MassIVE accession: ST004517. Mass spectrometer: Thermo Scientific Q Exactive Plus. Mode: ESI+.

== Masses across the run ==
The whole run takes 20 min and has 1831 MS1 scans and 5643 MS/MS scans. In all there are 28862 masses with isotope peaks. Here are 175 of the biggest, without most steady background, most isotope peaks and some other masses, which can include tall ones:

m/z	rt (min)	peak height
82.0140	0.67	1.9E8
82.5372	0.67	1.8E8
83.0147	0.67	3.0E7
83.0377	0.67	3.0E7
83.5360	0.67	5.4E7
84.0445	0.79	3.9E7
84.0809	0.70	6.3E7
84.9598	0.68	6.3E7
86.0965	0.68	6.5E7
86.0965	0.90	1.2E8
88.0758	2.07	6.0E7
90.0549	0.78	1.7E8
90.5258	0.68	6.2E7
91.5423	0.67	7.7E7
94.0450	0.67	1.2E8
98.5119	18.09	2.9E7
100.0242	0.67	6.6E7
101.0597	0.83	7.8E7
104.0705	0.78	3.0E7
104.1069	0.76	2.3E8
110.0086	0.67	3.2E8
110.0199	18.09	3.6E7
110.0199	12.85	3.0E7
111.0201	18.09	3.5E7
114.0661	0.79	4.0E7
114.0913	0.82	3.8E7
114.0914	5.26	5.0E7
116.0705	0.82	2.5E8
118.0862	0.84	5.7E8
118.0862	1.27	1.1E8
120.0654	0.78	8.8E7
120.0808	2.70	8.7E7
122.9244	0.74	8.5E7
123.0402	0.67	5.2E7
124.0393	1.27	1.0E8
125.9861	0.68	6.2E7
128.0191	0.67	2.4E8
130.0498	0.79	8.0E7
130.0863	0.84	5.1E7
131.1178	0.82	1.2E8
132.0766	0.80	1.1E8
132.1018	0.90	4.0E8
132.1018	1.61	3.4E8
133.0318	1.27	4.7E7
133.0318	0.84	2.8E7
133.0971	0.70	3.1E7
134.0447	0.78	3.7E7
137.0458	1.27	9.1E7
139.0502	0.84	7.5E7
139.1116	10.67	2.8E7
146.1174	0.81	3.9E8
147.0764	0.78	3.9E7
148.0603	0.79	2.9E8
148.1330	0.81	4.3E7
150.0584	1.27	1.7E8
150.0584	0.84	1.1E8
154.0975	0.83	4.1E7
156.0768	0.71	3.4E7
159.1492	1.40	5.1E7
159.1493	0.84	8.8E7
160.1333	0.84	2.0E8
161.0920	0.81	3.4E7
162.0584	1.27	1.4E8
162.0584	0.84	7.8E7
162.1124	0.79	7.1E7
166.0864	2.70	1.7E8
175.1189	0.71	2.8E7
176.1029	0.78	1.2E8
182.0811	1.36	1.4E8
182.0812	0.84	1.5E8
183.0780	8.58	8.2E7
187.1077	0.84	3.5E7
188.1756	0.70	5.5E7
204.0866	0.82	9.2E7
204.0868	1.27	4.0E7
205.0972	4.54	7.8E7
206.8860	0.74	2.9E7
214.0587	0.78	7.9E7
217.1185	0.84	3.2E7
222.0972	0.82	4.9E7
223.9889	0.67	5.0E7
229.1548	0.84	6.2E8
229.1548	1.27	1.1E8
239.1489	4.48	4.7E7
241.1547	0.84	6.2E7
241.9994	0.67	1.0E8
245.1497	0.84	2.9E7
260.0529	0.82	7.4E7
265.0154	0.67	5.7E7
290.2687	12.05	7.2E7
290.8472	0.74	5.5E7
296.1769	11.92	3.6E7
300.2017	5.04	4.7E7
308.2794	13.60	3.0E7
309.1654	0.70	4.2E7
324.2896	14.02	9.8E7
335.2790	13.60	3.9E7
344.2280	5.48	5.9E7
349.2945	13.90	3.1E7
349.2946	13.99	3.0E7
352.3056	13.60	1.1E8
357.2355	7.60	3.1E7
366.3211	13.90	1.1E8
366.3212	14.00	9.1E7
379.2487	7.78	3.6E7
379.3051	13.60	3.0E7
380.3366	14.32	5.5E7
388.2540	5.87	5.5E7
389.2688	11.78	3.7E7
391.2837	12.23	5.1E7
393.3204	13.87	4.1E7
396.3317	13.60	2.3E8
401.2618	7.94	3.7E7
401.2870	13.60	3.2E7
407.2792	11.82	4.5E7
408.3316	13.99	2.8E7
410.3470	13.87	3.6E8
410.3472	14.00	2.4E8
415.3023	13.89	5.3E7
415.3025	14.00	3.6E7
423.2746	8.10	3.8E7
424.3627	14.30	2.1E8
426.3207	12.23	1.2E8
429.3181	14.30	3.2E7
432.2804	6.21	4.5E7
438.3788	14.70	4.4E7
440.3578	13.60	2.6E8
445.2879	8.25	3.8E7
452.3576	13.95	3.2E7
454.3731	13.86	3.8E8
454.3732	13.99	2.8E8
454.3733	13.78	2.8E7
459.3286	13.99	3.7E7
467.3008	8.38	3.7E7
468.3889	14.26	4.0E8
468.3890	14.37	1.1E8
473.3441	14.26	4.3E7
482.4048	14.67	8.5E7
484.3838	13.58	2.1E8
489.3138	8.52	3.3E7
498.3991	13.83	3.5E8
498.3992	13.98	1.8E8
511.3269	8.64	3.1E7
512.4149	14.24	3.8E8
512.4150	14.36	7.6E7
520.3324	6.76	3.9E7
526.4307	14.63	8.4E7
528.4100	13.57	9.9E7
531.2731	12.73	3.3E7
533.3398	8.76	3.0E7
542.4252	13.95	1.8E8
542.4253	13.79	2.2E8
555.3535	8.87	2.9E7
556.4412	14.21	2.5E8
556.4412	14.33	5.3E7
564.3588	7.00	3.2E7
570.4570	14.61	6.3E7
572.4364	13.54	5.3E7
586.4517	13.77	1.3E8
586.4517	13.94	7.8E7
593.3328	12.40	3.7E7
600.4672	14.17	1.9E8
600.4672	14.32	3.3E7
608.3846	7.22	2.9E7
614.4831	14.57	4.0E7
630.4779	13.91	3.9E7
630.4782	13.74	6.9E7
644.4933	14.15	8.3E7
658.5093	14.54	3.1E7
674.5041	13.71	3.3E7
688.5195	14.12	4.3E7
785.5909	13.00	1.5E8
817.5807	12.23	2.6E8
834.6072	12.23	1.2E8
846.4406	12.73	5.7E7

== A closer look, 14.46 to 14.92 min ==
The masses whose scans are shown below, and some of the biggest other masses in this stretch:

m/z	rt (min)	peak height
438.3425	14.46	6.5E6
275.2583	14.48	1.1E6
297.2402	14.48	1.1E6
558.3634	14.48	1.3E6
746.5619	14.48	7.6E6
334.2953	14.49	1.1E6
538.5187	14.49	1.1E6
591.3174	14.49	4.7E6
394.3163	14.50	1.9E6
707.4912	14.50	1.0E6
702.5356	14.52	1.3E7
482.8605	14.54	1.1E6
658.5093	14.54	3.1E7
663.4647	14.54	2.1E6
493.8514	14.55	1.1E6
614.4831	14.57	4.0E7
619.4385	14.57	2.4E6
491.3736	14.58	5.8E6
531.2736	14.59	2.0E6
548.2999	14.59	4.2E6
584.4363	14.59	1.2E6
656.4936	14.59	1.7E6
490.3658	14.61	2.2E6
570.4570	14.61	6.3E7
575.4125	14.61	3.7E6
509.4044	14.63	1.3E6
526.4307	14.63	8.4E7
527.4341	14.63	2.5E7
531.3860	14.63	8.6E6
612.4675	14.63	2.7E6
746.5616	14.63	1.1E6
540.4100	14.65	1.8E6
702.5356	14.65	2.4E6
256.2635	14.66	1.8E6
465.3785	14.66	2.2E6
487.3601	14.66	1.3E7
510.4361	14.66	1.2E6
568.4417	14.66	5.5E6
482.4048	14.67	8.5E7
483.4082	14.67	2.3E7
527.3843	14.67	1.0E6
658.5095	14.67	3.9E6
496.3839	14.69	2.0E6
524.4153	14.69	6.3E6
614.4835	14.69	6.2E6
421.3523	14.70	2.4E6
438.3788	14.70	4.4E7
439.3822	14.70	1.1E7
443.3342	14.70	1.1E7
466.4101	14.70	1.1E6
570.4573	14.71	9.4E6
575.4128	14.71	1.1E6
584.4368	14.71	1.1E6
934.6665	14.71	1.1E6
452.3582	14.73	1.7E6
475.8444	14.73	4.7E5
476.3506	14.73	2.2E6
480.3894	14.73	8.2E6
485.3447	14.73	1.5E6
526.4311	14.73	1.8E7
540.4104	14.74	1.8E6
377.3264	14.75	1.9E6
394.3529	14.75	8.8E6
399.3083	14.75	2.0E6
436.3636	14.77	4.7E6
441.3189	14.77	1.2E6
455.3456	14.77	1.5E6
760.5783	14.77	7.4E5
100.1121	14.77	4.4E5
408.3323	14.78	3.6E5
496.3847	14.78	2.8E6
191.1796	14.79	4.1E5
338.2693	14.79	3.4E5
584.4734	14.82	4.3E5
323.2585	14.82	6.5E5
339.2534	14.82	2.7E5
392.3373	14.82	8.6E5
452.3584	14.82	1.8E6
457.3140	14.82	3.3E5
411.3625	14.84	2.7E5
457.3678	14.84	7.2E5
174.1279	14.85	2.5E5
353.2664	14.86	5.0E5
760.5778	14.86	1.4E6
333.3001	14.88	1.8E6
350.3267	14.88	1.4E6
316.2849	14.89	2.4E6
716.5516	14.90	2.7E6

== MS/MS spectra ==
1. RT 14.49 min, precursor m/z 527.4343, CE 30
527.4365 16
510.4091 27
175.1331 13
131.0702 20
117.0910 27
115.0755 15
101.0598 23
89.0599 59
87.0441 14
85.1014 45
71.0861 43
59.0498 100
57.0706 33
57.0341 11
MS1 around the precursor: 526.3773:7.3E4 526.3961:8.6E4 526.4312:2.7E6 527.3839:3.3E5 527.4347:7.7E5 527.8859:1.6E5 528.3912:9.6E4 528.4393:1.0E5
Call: Ion C27H60NO8+, likely [M+NH4]+ of C27H56O8; structure open. What was isolated is the M+1 isotope of that ion.

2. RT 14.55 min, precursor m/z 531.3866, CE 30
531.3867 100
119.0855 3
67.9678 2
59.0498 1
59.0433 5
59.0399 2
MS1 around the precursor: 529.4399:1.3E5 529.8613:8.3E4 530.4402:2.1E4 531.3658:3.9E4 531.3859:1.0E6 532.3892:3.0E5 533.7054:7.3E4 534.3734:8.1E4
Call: Ion formula C27H56NaO8+; adduct and structure open. Another ion of the same compound would help confirm this.

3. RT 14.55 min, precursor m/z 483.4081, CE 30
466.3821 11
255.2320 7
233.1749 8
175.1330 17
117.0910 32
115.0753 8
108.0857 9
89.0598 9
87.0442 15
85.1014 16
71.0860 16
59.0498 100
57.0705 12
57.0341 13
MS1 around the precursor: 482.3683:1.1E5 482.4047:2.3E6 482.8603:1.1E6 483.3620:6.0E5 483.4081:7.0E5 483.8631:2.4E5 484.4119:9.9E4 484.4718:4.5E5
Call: Ion C25H56NO7+, likely [M+NH4]+ of C25H52O7; structure open. Likely class: Organooxygen compounds. What was isolated is the M+1 isotope of that ion. The spectrum may be mixed.

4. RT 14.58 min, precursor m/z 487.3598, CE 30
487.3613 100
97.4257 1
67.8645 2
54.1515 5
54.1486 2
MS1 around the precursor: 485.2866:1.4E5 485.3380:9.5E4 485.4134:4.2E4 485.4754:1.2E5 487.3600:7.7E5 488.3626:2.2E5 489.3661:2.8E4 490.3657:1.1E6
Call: Ion formula C25H52NaO7+; adduct and structure open. Another ion of the same compound would help confirm this.

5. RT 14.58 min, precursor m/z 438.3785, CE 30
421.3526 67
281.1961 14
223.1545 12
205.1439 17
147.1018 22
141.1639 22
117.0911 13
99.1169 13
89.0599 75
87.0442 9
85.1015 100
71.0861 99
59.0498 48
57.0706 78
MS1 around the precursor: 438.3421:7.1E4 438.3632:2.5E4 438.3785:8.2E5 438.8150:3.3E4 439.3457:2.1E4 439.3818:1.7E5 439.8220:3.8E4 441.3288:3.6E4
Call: Ion C23H52NO6+, likely [M+NH4]+ of C23H48O6; structure open. Likely class: Organooxygen compounds.
Structure candidates for C23H48O6 [M+NH4]+, most likely first: CCCCCCCCCCOCC(C)OCC(C)OCC(C)OCCOCCO (in silico): 0.16; something else: 0.84
Fragment ions: m/z 57.0706 C4H9+; m/z 59.0498 C3H7O+; m/z 71.0861 C5H11+; m/z 85.1015 C6H13+; m/z 87.0442 C4H7O2+; m/z 99.1169 C7H15+; m/z 117.0911 C6H13O2+; m/z 141.1639 C10H21+; m/z 147.1018 C7H15O3+; m/z 205.1439 C10H21O4+; m/z 223.1545 C10H23O5+; m/z 281.1961 C13H29O6+; m/z 421.3526 C23H49O6+ loss of NH3

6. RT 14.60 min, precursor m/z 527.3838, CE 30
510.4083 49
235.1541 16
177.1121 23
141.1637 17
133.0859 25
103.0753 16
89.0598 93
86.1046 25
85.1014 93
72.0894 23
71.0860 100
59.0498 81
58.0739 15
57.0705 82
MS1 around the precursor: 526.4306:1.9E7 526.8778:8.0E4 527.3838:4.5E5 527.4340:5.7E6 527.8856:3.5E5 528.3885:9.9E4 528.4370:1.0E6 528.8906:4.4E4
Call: Low-mass fragments fit 141.1637 C10H21+, 103.0753 C5H11O2+, 89.0598 C4H9O2+, 85.1014 C6H13+, 71.0860 C5H11+, 59.0498 C3H7O+, 57.0705 C4H9+. Formula: undetermined. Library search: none. The spectrum may be mixed.

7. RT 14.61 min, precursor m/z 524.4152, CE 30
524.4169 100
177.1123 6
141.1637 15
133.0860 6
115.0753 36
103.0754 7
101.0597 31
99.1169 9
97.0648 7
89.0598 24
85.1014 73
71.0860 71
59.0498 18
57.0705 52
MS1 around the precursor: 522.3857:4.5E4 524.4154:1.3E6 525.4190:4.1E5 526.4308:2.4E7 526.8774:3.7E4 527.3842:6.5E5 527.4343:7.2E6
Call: Ion formula probably C27H58NO8+.
Fragment ions: m/z 57.0705 C4H9+; m/z 59.0498 C3H7O+; m/z 71.0860 C5H11+; m/z 85.1014 C6H13+; m/z 97.0648 C6H9O+; m/z 99.1169 C7H15+; m/z 101.0597 C5H9O2+; m/z 103.0754 C5H11O2+; m/z 115.0753 C6H11O2+; m/z 141.1637 C10H21+; m/z 524.4169 C27H58NO8+ (precursor)

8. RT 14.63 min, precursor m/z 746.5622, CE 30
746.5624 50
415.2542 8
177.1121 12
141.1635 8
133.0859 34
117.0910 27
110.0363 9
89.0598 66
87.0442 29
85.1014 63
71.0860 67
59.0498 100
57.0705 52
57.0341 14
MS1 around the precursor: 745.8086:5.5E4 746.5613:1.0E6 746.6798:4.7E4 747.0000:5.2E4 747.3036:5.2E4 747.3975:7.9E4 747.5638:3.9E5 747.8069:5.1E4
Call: Ion C37H80NO13+, likely [M+NH4]+ of C37H76O13; structure open.
Structure candidates for C37H76O13 [M+NH4]+, most likely first: CCCCCCCCCCOCC(C)OCC(C)OCC(C)OCCOCCOCCOCCOCCOCCOCCOCCOCCO (in silico): 0.18; something else: 0.82
Fragment ions: m/z 57.0341 C3H5O+; m/z 57.0705 C4H9+; m/z 59.0498 C3H7O+; m/z 71.0860 C5H11+; m/z 85.1014 C6H13+; m/z 87.0442 C4H7O2+; m/z 89.0598 C4H9O2+; m/z 117.0910 C6H13O2+; m/z 141.1635 C10H21+; m/z 177.1121 C8H17O4+; m/z 415.2542 C18H39O10+; m/z 746.5624 C37H80NO13+ (precursor)

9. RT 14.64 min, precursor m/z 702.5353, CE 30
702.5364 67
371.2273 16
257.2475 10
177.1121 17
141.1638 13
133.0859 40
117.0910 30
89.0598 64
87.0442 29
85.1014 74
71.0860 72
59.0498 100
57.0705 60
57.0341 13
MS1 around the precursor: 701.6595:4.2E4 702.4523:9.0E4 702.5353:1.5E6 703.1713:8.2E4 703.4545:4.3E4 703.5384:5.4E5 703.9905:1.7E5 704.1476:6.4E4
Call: Ion C35H76NO12+, likely [M+NH4]+ of C35H72O12; structure open. Likely class: Organooxygen compounds.
Structure candidates for C35H72O12 [M+NH4]+, most likely first: CCCCCCCCCCOCC(C)OCC(C)OCC(C)OCCOCCOCCOCCOCCOCCOCCOCCO (in silico): 0.15; CCCCCCCCCCCCCOCCOCCOCCOCCOCCOCCOCCOCCOCCOCCOCCO: 0.04; something else: 0.81
Fragment ions: m/z 57.0341 C3H5O+; m/z 57.0705 C4H9+; m/z 59.0498 C3H7O+; m/z 71.0860 C5H11+; m/z 85.1014 C6H13+; m/z 87.0442 C4H7O2+; m/z 89.0598 C4H9O2+; m/z 117.0910 C6H13O2+; m/z 141.1638 C10H21+; m/z 177.1121 C8H17O4+; m/z 257.2475 C16H33O2+; m/z 371.2273 C16H35O9+; m/z 702.5364 C35H76NO12+ (precursor)

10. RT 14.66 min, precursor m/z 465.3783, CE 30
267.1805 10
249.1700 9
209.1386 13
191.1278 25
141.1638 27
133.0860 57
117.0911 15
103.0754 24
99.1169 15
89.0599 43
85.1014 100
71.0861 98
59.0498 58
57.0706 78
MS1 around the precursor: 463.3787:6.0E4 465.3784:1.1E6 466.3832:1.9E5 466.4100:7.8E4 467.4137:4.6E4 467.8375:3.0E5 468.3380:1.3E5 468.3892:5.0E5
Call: Appears at about the same time as scan 4, and together they fit one molecule, C25H52O7, as [M+Na]+ there and [M+H]+ here. The ion is then C25H53O7+.
Structure candidates for C25H52O7 [M+H]+, most likely first: CCCCCCCCCCOCC(C)OCC(C)OCC(C)OCCOCCOCCO (in silico): 0.21; something else: 0.79
Fragment ions: m/z 57.0706 C4H9+; m/z 59.0498 C3H7O+; m/z 71.0861 C5H11+; m/z 85.1014 C6H13+; m/z 99.1169 C7H15+; m/z 103.0754 C5H11O2+; m/z 117.0911 C6H13O2+; m/z 141.1638 C10H21+; m/z 191.1278 C9H19O4+; m/z 209.1386 C9H21O5+; m/z 249.1700 C12H25O5+; m/z 267.1805 C12H27O6+

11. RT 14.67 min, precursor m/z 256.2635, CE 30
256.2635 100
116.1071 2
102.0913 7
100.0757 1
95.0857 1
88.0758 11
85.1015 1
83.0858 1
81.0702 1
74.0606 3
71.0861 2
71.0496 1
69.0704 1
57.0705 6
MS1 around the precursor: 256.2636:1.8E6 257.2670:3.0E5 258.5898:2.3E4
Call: Neutral formula C16H33NO ([M+H]+); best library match Palmitamide, SMILES CCCCCCCCCCCCCCCC(N)=O. Branching and double-bond position are not determined by this spectrum.
Fragment ions: m/z 57.0705 C4H9+; m/z 69.0704 C5H9+; m/z 71.0496 C4H7O+; m/z 71.0861 C5H11+; m/z 74.0606 C3H8NO+; m/z 81.0702 C6H9+; m/z 83.0858 C6H11+; m/z 85.1015 C6H13+; m/z 88.0758 C4H10NO+; m/z 95.0857 C7H11+; m/z 100.0757 C5H10NO+; m/z 102.0913 C5H12NO+; m/z 116.1071 C6H14NO+; m/z 256.2635 C16H34NO+ (precursor)

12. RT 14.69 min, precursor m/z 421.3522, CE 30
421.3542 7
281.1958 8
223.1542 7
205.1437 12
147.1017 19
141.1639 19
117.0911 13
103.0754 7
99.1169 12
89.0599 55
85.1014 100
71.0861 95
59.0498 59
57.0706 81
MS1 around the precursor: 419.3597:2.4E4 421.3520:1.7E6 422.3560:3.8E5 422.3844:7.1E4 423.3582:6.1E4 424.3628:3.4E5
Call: Elutes with scan 5, and the two masses fit one molecule, C23H48O6, as [M+NH4]+ there and [M+H]+ here. So this ion is probably C23H49O6+.
Structure candidates for C23H48O6 [M+H]+, most likely first: CCCCCCCCCCOCC(C)OCC(C)OCC(C)OCCOCCO (in silico): 0.21; something else: 0.79
Fragment ions: m/z 57.0706 C4H9+; m/z 59.0498 C3H7O+; m/z 71.0861 C5H11+; m/z 85.1014 C6H13+; m/z 99.1169 C7H15+; m/z 103.0754 C5H11O2+; m/z 117.0911 C6H13O2+; m/z 141.1639 C10H21+; m/z 147.1017 C7H15O3+; m/z 205.1437 C10H21O4+; m/z 223.1542 C10H23O5+; m/z 281.1958 C13H29O6+; m/z 421.3542 C23H49O6+ (precursor)

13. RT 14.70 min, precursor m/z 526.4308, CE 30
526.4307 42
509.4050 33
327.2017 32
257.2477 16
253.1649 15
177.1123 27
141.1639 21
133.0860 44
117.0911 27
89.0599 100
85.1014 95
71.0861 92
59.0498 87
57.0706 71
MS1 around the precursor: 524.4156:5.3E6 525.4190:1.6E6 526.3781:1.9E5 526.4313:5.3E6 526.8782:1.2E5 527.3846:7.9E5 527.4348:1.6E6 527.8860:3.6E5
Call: Ion C27H60NO8+, likely [M+NH4]+ of C27H56O8; structure open. Likely class: Organooxygen compounds.
Structure candidates for C27H56O8 [M+NH4]+, most likely first: CCCCCCCCCCOCC(C)OCC(C)OCC(C)OCCOCCOCCOCCO (in silico): 0.18; something else: 0.82
Fragment ions: m/z 57.0706 C4H9+; m/z 59.0498 C3H7O+; m/z 71.0861 C5H11+; m/z 85.1014 C6H13+; m/z 117.0911 C6H13O2+; m/z 141.1639 C10H21+; m/z 253.1649 C11H25O6+; m/z 257.2477 C16H33O2+; m/z 327.2017 C14H31O8+; m/z 509.4050 C27H57O8+ loss of NH3; m/z 526.4307 C27H60NO8+ (precursor)

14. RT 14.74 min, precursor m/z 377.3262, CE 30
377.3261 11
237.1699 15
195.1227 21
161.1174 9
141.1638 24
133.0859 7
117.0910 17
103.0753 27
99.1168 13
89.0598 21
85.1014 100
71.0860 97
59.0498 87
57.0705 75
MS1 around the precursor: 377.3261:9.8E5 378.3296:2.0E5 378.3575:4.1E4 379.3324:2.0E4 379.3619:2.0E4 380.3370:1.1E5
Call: Ion formula C21H45O5+; adduct and structure open. Likely class: Organooxygen compounds. May be an in-source fragment.
Fragment ions: m/z 57.0705 C4H9+; m/z 59.0498 C3H7O+; m/z 71.0860 C5H11+; m/z 85.1014 C6H13+; m/z 99.1168 C7H15+; m/z 103.0753 C5H11O2+; m/z 117.0910 C6H13O2+; m/z 141.1638 C10H21+; m/z 161.1174 C8H17O3+; m/z 195.1227 C8H19O5+; m/z 237.1699 C11H25O5+; m/z 377.3261 C21H45O5+ (precursor)

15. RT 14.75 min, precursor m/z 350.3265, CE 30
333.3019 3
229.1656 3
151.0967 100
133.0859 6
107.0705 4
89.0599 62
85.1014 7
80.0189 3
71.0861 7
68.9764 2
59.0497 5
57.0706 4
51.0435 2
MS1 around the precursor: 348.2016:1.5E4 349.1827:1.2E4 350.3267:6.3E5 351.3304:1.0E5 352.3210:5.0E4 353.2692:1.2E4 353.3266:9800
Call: Tentatively 2-[2-(2-tridecoxyethoxy)ethoxy]ethanol, CCCCCCCCCCCCCOCCOCCOCCO or a related isomer (C19H40O4, [M+NH4]+). Likely class: Organooxygen compounds.
Fragment ions: m/z 57.0706 C4H9+; m/z 59.0497 C3H7O+; m/z 71.0861 C5H11+; m/z 85.1014 C6H13+; m/z 151.0967 C6H15O4+

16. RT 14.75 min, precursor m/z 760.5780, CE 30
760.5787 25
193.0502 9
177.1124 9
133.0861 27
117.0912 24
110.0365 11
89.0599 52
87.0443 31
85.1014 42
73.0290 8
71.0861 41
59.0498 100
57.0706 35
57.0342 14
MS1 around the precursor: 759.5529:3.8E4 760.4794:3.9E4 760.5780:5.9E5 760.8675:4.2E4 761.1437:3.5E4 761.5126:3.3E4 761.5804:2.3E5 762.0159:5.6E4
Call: Ion C38H82NO13+, likely [M+NH4]+ of C38H78O13; structure open. Likely class: Organooxygen compounds.
Structure candidates for C38H78O13 [M+NH4]+, most likely first: CCCCCCCCCCOCC(C)OCC(C)OCC(C)OCC(C)OCCOCCOCCOCCOCCOCCOCCOCCO (in silico): 0.21; something else: 0.79
Fragment ions: m/z 57.0342 C3H5O+; m/z 57.0706 C4H9+; m/z 59.0498 C3H7O+; m/z 71.0861 C5H11+; m/z 73.0290 C3H5O2+; m/z 85.1014 C6H13+; m/z 87.0443 C4H7O2+; m/z 89.0599 C4H9O2+; m/z 110.0365 C6H6O2+•; m/z 117.0912 C6H13O2+; m/z 177.1124 C8H17O4+; m/z 193.0502 C10H9O4+; m/z 760.5787 C38H82NO13+ (precursor)

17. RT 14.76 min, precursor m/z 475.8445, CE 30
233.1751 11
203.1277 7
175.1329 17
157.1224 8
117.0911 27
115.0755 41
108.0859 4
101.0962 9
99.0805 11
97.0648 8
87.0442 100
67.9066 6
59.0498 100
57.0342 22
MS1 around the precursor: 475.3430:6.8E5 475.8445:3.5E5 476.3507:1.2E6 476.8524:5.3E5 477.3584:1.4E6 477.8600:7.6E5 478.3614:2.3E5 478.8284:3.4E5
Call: Low-mass fragments fit 157.1224 C9H17O2+, 117.0911 C6H13O2+, 115.0755 C6H11O2+, 101.0962 C6H13O+, 99.0805 C6H11O+, 97.0648 C6H9O+, 87.0442 C4H7O2+, 59.0498 C3H7O+. Formula: undetermined. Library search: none. The spectrum may be mixed.

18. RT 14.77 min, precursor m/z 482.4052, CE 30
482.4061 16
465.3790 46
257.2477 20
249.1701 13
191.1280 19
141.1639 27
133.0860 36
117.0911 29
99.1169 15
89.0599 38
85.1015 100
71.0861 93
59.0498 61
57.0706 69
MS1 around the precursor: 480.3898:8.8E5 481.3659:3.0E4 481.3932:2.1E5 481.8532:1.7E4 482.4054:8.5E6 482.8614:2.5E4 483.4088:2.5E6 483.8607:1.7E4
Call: Elutes with scan 10, and the two masses fit one molecule, C25H52O7, as [M+H]+ there and [M+NH4]+ here. That would make the ion C25H56NO7+.
Structure candidates for C25H52O7 [M+NH4]+, most likely first: CCCCCCCCCCOCC(C)OCC(C)OCC(C)OCCOCCOCCO (in silico): 0.21; CCCCCCCCCCCCCOCCOCCOCCOCCOCCOCCO: 0.03; something else: 0.76
Fragment ions: m/z 57.0706 C4H9+; m/z 59.0498 C3H7O+; m/z 71.0861 C5H11+; m/z 85.1015 C6H13+; m/z 99.1169 C7H15+; m/z 117.0911 C6H13O2+; m/z 141.1639 C10H21+; m/z 191.1280 C9H19O4+; m/z 249.1701 C12H25O5+; m/z 257.2477 C16H33O2+; m/z 465.3790 C25H53O7+ loss of NH3; m/z 482.4061 C25H56NO7+ (precursor)

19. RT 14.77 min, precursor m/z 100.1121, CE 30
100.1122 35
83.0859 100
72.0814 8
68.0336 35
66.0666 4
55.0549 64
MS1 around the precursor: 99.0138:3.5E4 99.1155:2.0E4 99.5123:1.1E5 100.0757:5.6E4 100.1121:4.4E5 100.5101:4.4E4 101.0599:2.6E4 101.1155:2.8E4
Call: Ion formula C6H14N+; adduct and structure open. Likely class: Organonitrogen compounds.
Fragment ions: m/z 55.0549 C4H7+ loss of C2H7N; m/z 72.0814 C4H10N+ loss of C2H4; m/z 83.0859 C6H11+ loss of NH3; m/z 100.1122 C6H14N+ (precursor)

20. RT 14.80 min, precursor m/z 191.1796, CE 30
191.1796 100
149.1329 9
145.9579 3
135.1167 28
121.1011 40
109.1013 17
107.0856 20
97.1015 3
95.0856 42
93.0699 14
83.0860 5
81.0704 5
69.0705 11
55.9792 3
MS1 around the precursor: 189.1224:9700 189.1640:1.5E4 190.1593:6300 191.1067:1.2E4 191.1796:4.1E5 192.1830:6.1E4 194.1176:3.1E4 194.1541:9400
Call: Ion formula C14H23+; adduct and structure open.
Fragment ions: m/z 69.0705 C5H9+; m/z 81.0704 C6H9+; m/z 83.0860 C6H11+; m/z 93.0699 C7H9+ loss of C7H14; m/z 95.0856 C7H11+ loss of C7H12; m/z 97.1015 C7H13+ loss of C7H10; m/z 107.0856 C8H11+ loss of C6H12; m/z 109.1013 C8H13+ loss of C6H10; m/z 121.1011 C9H13+ loss of C5H10; m/z 135.1167 C10H15+ loss of C4H8; m/z 149.1329 C11H17+ loss of C3H6; m/z 191.1796 C14H23+ (precursor)

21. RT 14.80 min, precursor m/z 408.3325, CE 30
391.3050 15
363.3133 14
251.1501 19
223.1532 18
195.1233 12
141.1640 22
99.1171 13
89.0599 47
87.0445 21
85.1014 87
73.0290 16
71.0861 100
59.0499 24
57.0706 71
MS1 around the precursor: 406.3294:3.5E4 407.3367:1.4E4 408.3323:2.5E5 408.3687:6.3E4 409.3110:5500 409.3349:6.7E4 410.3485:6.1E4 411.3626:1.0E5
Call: Ion C21H46NO6+, likely [M+NH4]+ of C21H42O6; structure open.
Fragment ions: m/z 57.0706 C4H9+; m/z 59.0499 C3H7O+; m/z 71.0861 C5H11+; m/z 73.0290 C3H5O2+; m/z 85.1014 C6H13+; m/z 87.0445 C4H7O2+; m/z 99.1171 C7H15+; m/z 141.1640 C10H21+; m/z 195.1233 C8H19O5+; m/z 223.1532 C10H23O5+; m/z 391.3050 C21H43O6+ loss of NH3

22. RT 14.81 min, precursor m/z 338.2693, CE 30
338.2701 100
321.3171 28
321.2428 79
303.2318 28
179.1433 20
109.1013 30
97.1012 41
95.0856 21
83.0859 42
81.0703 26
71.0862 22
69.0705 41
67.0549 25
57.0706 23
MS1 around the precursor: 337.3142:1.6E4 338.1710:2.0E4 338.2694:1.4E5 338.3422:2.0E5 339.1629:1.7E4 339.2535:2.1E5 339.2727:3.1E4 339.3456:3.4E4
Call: Ion formula C20H36NO3+; adduct and structure open.
Fragment ions: m/z 57.0706 C4H9+; m/z 67.0549 C5H7+; m/z 69.0705 C5H9+; m/z 71.0862 C5H11+; m/z 81.0703 C6H9+; m/z 83.0859 C6H11+; m/z 95.0856 C7H11+; m/z 97.1012 C7H13+; m/z 109.1013 C8H13+; m/z 179.1433 C12H19O+; m/z 303.2318 C20H31O2+ loss of H2O + NH3; m/z 321.2428 C20H33O3+ loss of NH3; m/z 338.2701 C20H36NO3+ (precursor)

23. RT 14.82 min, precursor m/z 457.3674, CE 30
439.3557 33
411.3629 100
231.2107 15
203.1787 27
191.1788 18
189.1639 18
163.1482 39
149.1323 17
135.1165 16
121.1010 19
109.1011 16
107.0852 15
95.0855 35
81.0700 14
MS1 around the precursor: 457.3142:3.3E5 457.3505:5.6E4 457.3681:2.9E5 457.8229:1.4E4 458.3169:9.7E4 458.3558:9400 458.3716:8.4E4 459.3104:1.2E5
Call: Ion C30H49O3+, likely [M+H]+ of C30H48O3; structure open.
Structure candidates for C30H48O3 [M+H]+, most likely first: Ursolic acid, CC1CCC2(C(=O)O)CCC3(C)C(=CCC4C5(C)CCC(O)C(C)(C)C5CCC43C)C2C1C: 0.14; CC(C)C1CCC2(C(=O)O)CCC3(C)C(CCC4C5(C)CCC(=O)C(C)(C)C5CCC43C)C12: 0.11; Oleanolic acid, CC1(C)CCC2(C(=O)O)CCC3(C)C(=CCC4C5(C)CCC(O)C(C)(C)C5CCC43C)C2C1: 0.08; Bacosine, C=C(C)C1CCC2(C)CCC3(C(=O)O)C(CCC4C5(C)CCC(O)C(C)(C)C5CCC43C)C12: 0.04; 28-oxoallobetulin, CC1(C)CCC23CCC4(C)C(CCC5C6(C)CCC(O)C(C)(C)C6CCC54C)C2C1OC3=O: 0.04; something else: 0.59
Fragment ions: m/z 81.0700 C6H9+; m/z 95.0855 C7H11+; m/z 107.0852 C8H11+; m/z 109.1011 C8H13+; m/z 121.1010 C9H13+; m/z 135.1165 C10H15+; m/z 149.1323 C11H17+; m/z 163.1482 C12H19+; m/z 189.1639 C14H21+; m/z 191.1788 C14H23+; m/z 203.1787 C15H23+; m/z 231.2107 C17H27+; m/z 411.3629 C29H47O+ loss of CH2O2; m/z 439.3557 C30H47O2+ loss of H2O

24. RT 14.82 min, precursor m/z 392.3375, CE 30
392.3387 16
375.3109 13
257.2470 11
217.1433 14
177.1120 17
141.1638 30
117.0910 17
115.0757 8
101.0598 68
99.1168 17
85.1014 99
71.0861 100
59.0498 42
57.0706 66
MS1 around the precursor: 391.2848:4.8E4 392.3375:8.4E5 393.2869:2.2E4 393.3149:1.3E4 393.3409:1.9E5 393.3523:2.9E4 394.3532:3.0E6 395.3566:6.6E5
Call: Ion C21H46NO5+, likely [M+NH4]+ of C21H42O5; structure open.
Fragment ions: m/z 57.0706 C4H9+; m/z 59.0498 C3H7O+; m/z 71.0861 C5H11+; m/z 85.1014 C6H13+; m/z 99.1168 C7H15+; m/z 101.0598 C5H9O2+; m/z 115.0757 C6H11O2+; m/z 117.0910 C6H13O2+; m/z 141.1638 C10H21+; m/z 257.2470 C16H33O2+; m/z 375.3109 C21H43O5+ loss of NH3; m/z 392.3387 C21H46NO5+ (precursor)

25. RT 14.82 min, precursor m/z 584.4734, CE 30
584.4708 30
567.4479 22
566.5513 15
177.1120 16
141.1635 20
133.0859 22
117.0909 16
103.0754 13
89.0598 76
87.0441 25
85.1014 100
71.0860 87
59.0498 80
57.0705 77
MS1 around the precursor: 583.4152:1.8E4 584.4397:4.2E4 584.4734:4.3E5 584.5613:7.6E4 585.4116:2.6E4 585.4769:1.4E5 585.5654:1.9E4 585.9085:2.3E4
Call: Ion C30H66NO9+, likely [M+NH4]+ of C30H62O9; structure open. Likely class: Organooxygen compounds.
Structure candidates for C30H62O9 [M+NH4]+, most likely first: CCCCCCCCCCOCC(C)OCC(C)OCC(C)OCC(C)OCCOCCOCCOCCO (in silico): 0.22; something else: 0.78
Fragment ions: m/z 57.0705 C4H9+; m/z 59.0498 C3H7O+; m/z 71.0860 C5H11+; m/z 85.1014 C6H13+; m/z 87.0441 C4H7O2+; m/z 89.0598 C4H9O2+; m/z 103.0754 C5H11O2+; m/z 117.0909 C6H13O2+; m/z 141.1635 C10H21+; m/z 177.1120 C8H17O4+; m/z 567.4479 C30H63O9+ loss of NH3; m/z 584.4708 C30H66NO9+ (precursor)

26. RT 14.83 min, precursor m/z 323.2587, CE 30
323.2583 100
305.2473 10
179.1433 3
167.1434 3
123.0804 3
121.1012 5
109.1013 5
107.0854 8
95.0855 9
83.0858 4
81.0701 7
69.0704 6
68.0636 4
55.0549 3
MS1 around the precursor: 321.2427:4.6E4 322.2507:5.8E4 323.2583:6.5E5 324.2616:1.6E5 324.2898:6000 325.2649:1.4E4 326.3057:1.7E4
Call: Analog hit: FA 18:3;O | [M+H]+ | delta +28.0313 | +C2H4. So [M+H]+ of C20H34O3. The link is tentative.
Fragment ions: m/z 55.0549 C4H7+; m/z 69.0704 C5H9+; m/z 81.0701 C6H9+; m/z 83.0858 C6H11+; m/z 95.0855 C7H11+; m/z 107.0854 C8H11+; m/z 109.1013 C8H13+; m/z 121.1012 C9H13+; m/z 123.0804 C8H11O+; m/z 179.1433 C12H19O+; m/z 305.2473 C20H33O2+ loss of H2O; m/z 323.2583 C20H35O3+ (precursor)

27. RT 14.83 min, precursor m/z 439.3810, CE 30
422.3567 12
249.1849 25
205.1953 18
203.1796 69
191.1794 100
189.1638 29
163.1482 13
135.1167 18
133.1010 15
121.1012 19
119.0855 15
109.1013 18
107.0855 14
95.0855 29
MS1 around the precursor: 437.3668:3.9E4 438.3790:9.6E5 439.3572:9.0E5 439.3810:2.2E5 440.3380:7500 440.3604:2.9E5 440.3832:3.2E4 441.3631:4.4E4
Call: Ion formula probably C23H52NO6+. What was isolated is the M+1 isotope of that ion. The spectrum may be mixed.

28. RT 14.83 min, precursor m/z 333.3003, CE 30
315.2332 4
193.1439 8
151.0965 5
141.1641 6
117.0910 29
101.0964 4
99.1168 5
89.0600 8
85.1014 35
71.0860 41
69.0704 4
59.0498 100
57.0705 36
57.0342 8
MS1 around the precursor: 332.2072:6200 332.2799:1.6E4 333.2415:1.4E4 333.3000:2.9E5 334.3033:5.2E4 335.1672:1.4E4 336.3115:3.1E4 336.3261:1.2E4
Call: Elutes with scan 15, and the two masses fit one molecule, C19H40O4, as [M+NH4]+ there and [M+H]+ here. The ion is then C19H41O4+.
Fragment ions: m/z 57.0342 C3H5O+; m/z 57.0705 C4H9+; m/z 59.0498 C3H7O+; m/z 69.0704 C5H9+; m/z 71.0860 C5H11+; m/z 85.1014 C6H13+; m/z 99.1168 C7H15+; m/z 117.0910 C6H13O2+; m/z 141.1641 C10H21+; m/z 151.0965 C6H15O4+; m/z 193.1439 C9H21O4+

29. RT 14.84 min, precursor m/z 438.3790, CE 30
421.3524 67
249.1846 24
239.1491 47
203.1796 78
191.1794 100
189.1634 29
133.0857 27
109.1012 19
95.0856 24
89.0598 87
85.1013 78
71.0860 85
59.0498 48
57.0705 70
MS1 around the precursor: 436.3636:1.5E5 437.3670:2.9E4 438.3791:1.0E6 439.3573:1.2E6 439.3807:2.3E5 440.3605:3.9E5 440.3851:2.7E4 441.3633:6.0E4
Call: Ion C23H52NO6+, likely [M+NH4]+ of C23H48O6; structure open. Likely class: Organooxygen compounds. A better scan would help confirm this.
Structure candidates for C23H48O6 [M+NH4]+, most likely first: CCCCCCCCCCOCC(C)OCC(C)OCC(C)OCCOCCO (in silico): 0.13; something else: 0.87
Fragment ions: m/z 57.0705 C4H9+; m/z 59.0498 C3H7O+; m/z 71.0860 C5H11+; m/z 85.1013 C6H13+; m/z 95.0856 C7H11+; m/z 109.1012 C8H13+; m/z 189.1634 C14H21+; m/z 191.1794 C14H23+; m/z 203.1796 C15H23+; m/z 239.1491 C10H23O6+; m/z 421.3524 C23H49O6+ loss of NH3

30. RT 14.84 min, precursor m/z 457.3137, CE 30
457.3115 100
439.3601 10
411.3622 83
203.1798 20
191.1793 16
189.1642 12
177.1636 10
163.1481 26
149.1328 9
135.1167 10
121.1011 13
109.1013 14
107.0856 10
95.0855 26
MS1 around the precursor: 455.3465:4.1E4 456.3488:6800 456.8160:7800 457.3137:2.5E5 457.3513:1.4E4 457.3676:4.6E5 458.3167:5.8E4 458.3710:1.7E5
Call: Ion C23H46NaO7+, likely [M+Na]+ of C23H46O7; structure open. Another ion of the same compound would help confirm this. The spectrum may be mixed.
Fragment ions: m/z 95.0855 C7H11+; m/z 107.0856 C8H11+; m/z 109.1013 C8H13+; m/z 121.1011 C9H13+; m/z 135.1167 C10H15+; m/z 149.1328 C11H17+; m/z 163.1481 C12H19+; m/z 177.1636 C13H21+; m/z 189.1642 C14H21+; m/z 191.1793 C14H23+; m/z 203.1798 C15H23+; m/z 457.3115 C23H46NaO7+ (precursor)

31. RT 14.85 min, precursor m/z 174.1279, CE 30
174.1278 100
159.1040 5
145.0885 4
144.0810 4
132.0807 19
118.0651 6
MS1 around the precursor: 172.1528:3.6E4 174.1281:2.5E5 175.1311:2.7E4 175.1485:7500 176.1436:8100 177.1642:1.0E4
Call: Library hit: 2,2,4-Trimethyl-1,2-dihydroquinoline; C12H15N; [M+H]+; CC1=CC(C)(C)Nc2ccccc21. Stereochemistry is not determined. Class: Quinolines and derivatives.
Fragment ions: m/z 118.0651 C8H8N+ loss of C4H8; m/z 132.0807 C9H10N+ loss of C3H6; m/z 144.0810 C10H10N+ loss of C2H6; m/z 145.0885 C10H11N+•; m/z 159.1040 C11H13N+•; m/z 174.1278 C12H16N+ (precursor)

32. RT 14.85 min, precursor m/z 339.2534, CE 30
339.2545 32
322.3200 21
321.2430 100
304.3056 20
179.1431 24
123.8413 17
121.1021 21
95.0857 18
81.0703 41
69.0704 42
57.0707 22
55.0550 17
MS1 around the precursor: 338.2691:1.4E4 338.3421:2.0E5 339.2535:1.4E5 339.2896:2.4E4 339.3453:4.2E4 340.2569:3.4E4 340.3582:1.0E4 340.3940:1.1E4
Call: Ion formula C20H35O4+; adduct and structure open.
Structure candidates for C20H34O4 [M+H]+, most likely first: 3-(1-hydroxydodecylidene)-6-propyloxane-2,4-dione, CCCCCCCCCCCC(O)=C1C(=O)CC(CCC)OC1=O: 0.22; 3-(1-hydroxyhexylidene)-6-nonyloxane-2,4-dione, CCCCCCCCCC1CC(=O)C(=C(O)CCCCC)C(=O)O1: 0.12; 3-(1-hydroxybutylidene)-6-undecyloxane-2,4-dione, CCCCCCCCCCCC1CC(=O)C(=C(O)CCC)C(=O)O1: 0.08; something else: 0.58
Fragment ions: m/z 55.0550 C4H7+; m/z 57.0707 C4H9+; m/z 69.0704 C5H9+; m/z 81.0703 C6H9+; m/z 95.0857 C7H11+; m/z 121.1021 C9H13+; m/z 179.1431 C12H19O+; m/z 321.2430 C20H33O3+ loss of H2O; m/z 339.2545 C20H35O4+ (precursor)

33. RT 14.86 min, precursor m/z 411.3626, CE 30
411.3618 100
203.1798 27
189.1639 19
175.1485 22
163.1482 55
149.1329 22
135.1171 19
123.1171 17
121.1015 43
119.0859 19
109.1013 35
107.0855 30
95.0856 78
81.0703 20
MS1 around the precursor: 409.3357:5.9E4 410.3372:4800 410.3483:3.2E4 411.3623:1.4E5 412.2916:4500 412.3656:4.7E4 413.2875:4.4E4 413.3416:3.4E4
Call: Ion formula C29H47O+; adduct and structure open. Likely class: Prenol lipids.
Fragment ions: m/z 81.0703 C6H9+; m/z 95.0856 C7H11+; m/z 107.0855 C8H11+; m/z 109.1013 C8H13+; m/z 119.0859 C9H11+; m/z 121.1015 C9H13+; m/z 123.1171 C9H15+; m/z 135.1171 C10H15+; m/z 149.1329 C11H17+; m/z 163.1482 C12H19+; m/z 175.1485 C13H19+; m/z 189.1639 C14H21+; m/z 203.1798 C15H23+; m/z 411.3618 C29H47O+ (precursor)

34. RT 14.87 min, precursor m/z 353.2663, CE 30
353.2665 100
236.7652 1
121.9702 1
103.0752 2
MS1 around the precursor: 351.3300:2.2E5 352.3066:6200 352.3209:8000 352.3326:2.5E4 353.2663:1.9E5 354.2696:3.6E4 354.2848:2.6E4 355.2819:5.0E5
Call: Ion C19H38NaO4+, likely [M+Na]+ of C19H38O4; structure open. Another ion of the same compound would help confirm this.
Fragment ions: m/z 103.0752 C5H11O2+; m/z 353.2665 C19H38NaO4+ (precursor)

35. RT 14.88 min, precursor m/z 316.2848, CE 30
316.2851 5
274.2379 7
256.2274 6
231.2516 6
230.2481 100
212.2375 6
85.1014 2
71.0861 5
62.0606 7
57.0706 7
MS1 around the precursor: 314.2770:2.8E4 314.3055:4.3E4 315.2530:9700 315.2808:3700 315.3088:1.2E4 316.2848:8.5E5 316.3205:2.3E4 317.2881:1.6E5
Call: Ion formula C18H38NO3+; adduct and structure open.
Fragment ions: m/z 57.0706 C4H9+; m/z 62.0606 C2H8NO+; m/z 71.0861 C5H11+; m/z 212.2375 C14H30N+; m/z 230.2481 C14H32NO+ loss of C4H6O2; m/z 256.2274 C15H30NO2+ loss of C3H8O; m/z 274.2379 C15H32NO3+ loss of C3H6; m/z 316.2851 C18H38NO3+ (precursor)

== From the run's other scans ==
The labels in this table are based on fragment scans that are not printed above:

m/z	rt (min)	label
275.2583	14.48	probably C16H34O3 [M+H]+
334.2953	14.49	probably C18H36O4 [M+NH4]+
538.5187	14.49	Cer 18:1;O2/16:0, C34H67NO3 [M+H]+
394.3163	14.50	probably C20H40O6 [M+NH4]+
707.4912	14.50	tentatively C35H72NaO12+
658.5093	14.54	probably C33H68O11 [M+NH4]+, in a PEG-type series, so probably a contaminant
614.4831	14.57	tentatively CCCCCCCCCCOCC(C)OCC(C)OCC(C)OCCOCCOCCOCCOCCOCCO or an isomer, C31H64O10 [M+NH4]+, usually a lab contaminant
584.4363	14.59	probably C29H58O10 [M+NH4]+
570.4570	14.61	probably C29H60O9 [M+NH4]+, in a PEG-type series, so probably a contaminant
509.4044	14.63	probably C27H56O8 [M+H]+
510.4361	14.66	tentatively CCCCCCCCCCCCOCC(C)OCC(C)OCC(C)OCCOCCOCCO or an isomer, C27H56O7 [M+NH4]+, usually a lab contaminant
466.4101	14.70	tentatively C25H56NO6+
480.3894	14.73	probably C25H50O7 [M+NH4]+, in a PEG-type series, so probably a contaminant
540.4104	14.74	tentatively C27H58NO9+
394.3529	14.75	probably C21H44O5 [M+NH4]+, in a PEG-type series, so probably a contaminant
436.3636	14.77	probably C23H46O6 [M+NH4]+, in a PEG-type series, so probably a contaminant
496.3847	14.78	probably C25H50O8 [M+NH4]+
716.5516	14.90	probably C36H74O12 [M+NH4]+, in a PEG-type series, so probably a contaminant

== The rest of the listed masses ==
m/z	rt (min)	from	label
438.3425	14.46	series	likely a PEG-type polymer or detergent, one of a series with steps of C2H4O
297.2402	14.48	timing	probably [M+Na]+ of the molecule that gives 275.2583 (C16H34O3)
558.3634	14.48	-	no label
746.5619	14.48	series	likely a PEG-type polymer or detergent, one of a series with steps of C2H4O
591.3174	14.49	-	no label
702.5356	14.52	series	likely a PEG-type polymer or detergent, one of a series with steps of C2H4O
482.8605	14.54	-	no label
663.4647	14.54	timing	probably [M+Na]+ of the molecule that gives 658.5093 (C33H68O11), in a PEG-type series, so probably a contaminant
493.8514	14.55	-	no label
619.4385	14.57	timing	probably [M+Na]+ of the molecule that gives 614.4831 (C31H64O10), usually a lab contaminant
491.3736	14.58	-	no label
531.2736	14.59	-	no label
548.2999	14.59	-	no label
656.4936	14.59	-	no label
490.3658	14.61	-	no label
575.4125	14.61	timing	probably [M+Na]+ of the molecule that gives 570.4570 (C29H60O9), in a PEG-type series, so probably a contaminant
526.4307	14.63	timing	probably [M+NH4]+ of the molecule that gives 509.4044 (C27H56O8)
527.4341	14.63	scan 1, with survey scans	probably an isotope peak of 526.4307
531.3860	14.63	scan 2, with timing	probably [M+Na]+ of the molecule that gives 509.4044 (C27H56O8)
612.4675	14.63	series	likely a PEG-type polymer or detergent, one of a series with steps of C2H4O
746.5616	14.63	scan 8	probably C37H76O13 [M+NH4]+
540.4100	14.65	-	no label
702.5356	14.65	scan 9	probably C35H72O12 [M+NH4]+, in a PEG-type series, so probably a contaminant
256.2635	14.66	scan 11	putatively Palmitamide or an isomer, C16H33NO [M+H]+, usually a lab contaminant
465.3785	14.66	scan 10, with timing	probably [M+H]+ of the molecule that gives 482.4048 (C25H52O7), in a PEG-type series, so probably a contaminant
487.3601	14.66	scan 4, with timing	probably [M+Na]+ of the molecule that gives 482.4048 (C25H52O7), in a PEG-type series, so probably a contaminant
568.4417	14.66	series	likely a PEG-type polymer or detergent, one of a series with steps of C2H4O
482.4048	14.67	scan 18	probably C25H52O7 [M+NH4]+, in a PEG-type series, so probably a contaminant
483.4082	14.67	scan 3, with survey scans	probably an isotope peak of 482.4048
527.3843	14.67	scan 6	no label
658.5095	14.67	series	likely a PEG-type polymer or detergent, one of a series with steps of C2H4O
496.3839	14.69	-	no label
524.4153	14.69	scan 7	tentatively C27H58NO8+, in a PEG-type series, so probably a contaminant
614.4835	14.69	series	likely a PEG-type polymer or detergent, one of a series with steps of C2H4O
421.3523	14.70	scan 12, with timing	probably [M+H]+ of the molecule that gives 438.3788 (C23H48O6), in a PEG-type series, so probably a contaminant
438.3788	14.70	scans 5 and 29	probably C23H48O6 [M+NH4]+, in a PEG-type series, so probably a contaminant
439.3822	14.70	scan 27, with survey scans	probably an isotope peak of 438.3788
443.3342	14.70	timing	probably [M+Na]+ of the molecule that gives 438.3788 (C23H48O6), in a PEG-type series, so probably a contaminant
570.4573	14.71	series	likely a PEG-type polymer or detergent, one of a series with steps of C2H4O
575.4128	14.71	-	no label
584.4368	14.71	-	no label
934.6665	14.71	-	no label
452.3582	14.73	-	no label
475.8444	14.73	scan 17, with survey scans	probably an isotope peak of 475.3428
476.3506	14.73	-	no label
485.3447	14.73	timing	probably [M+Na]+ of the molecule that gives 480.3894 (C25H50O7), in a PEG-type series, so probably a contaminant
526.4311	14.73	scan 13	probably C27H56O8 [M+NH4]+, in a PEG-type series, so probably a contaminant
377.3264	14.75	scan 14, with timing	probably [M+H]+ of the molecule that gives 394.3529 (C21H44O5), in a PEG-type series, so probably a contaminant
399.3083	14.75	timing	probably [M+Na]+ of the molecule that gives 394.3529 (C21H44O5), in a PEG-type series, so probably a contaminant
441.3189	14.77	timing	probably [M+Na]+ of the molecule that gives 436.3636 (C23H46O6), in a PEG-type series, so probably a contaminant
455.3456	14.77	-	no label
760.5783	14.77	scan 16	probably C38H78O13 [M+NH4]+
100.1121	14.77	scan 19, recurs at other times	C6H14N+ (perhaps background, or a peak's tail)
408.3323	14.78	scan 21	probably C21H42O6 [M+NH4]+
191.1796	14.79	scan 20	C14H23+
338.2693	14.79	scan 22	C20H36NO3+
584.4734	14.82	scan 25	probably C30H62O9 [M+NH4]+
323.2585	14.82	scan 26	probably C20H34O3 [M+H]+
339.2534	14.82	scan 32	C20H35O4+
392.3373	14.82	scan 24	probably C21H42O5 [M+NH4]+
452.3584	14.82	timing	probably [M+NH4]+ of the molecule that gives 457.3140 (C23H46O7)
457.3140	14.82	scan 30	probably C23H46O7 [M+Na]+ (the spectrum may be mixed)
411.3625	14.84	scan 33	C29H47O+
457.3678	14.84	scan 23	probably C30H48O3 [M+H]+
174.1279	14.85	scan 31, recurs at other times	putatively 2,2,4-Trimethyl-1,2-dihydroquinoline, C12H15N [M+H]+, usually a lab contaminant (perhaps background, or a peak's tail)
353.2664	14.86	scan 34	probably C19H38O4 [M+Na]+
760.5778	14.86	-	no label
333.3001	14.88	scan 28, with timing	probably [M+H]+ of the molecule that gives 350.3267 (tentatively 2-[2-(2-tridecoxyethoxy)ethoxy]ethanol or an isomer), usually a lab contaminant
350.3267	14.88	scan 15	tentatively 2-[2-(2-tridecoxyethoxy)ethoxy]ethanol or an isomer, C19H40O4 [M+NH4]+, usually a lab contaminant
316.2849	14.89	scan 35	C18H38NO3+

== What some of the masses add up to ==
- At 14.48 min, 2 masses probably come from one molecule, C16H34O3: 275.2583 [M+H]+ and 297.2402 [M+Na]+.
- At 14.54 min, 2 masses probably come from one molecule, C33H68O11, in a PEG-type series, so probably a contaminant: 658.5093 [M+NH4]+ and 663.4647 [M+Na]+.
- At 14.57 min, 2 masses probably come from one molecule, tentatively CCCCCCCCCCOCC(C)OCC(C)OCC(C)OCCOCCOCCOCCOCCOCCO or an isomer (C31H64O10), usually a lab contaminant: 614.4831 [M+NH4]+ and 619.4385 [M+Na]+.
- At 14.61 min, 2 masses probably come from one molecule, C29H60O9, in a PEG-type series, so probably a contaminant: 570.4570 [M+NH4]+ and 575.4125 [M+Na]+.
- At 14.63 min, 3 masses probably come from one molecule, C27H56O8: 509.4044 [M+H]+, 531.3860 [M+Na]+ and 526.4307 [M+NH4]+.
- At 14.67 min, 3 masses probably come from one molecule, C25H52O7, in a PEG-type series, so probably a contaminant: 482.4048 [M+NH4]+, 465.3785 [M+H]+ and 487.3601 [M+Na]+.
- At 14.70 min, 3 masses probably come from one molecule, C23H48O6, in a PEG-type series, so probably a contaminant: 438.3788 [M+NH4]+, 421.3523 [M+H]+ and 443.3342 [M+Na]+.
- At 14.73 min, 2 masses probably come from one molecule, C25H50O7, in a PEG-type series, so probably a contaminant: 480.3894 [M+NH4]+ and 485.3447 [M+Na]+.
- At 14.75 min, 3 masses probably come from one molecule, C21H44O5, in a PEG-type series, so probably a contaminant: 394.3529 [M+NH4]+, 377.3264 [M+H]+ and 399.3083 [M+Na]+.
- At 14.77 min, 2 masses probably come from one molecule, C23H46O6, in a PEG-type series, so probably a contaminant: 436.3636 [M+NH4]+ and 441.3189 [M+Na]+.
- At 14.82 min, 2 masses probably come from one molecule, C23H46O7: 457.3140 [M+Na]+ and 452.3584 [M+NH4]+.
- At 14.88 min, 2 masses probably come from one molecule, tentatively 2-[2-(2-tridecoxyethoxy)ethoxy]ethanol or an isomer (C19H40O4), usually a lab contaminant: 350.3267 [M+NH4]+ and 333.3001 [M+H]+.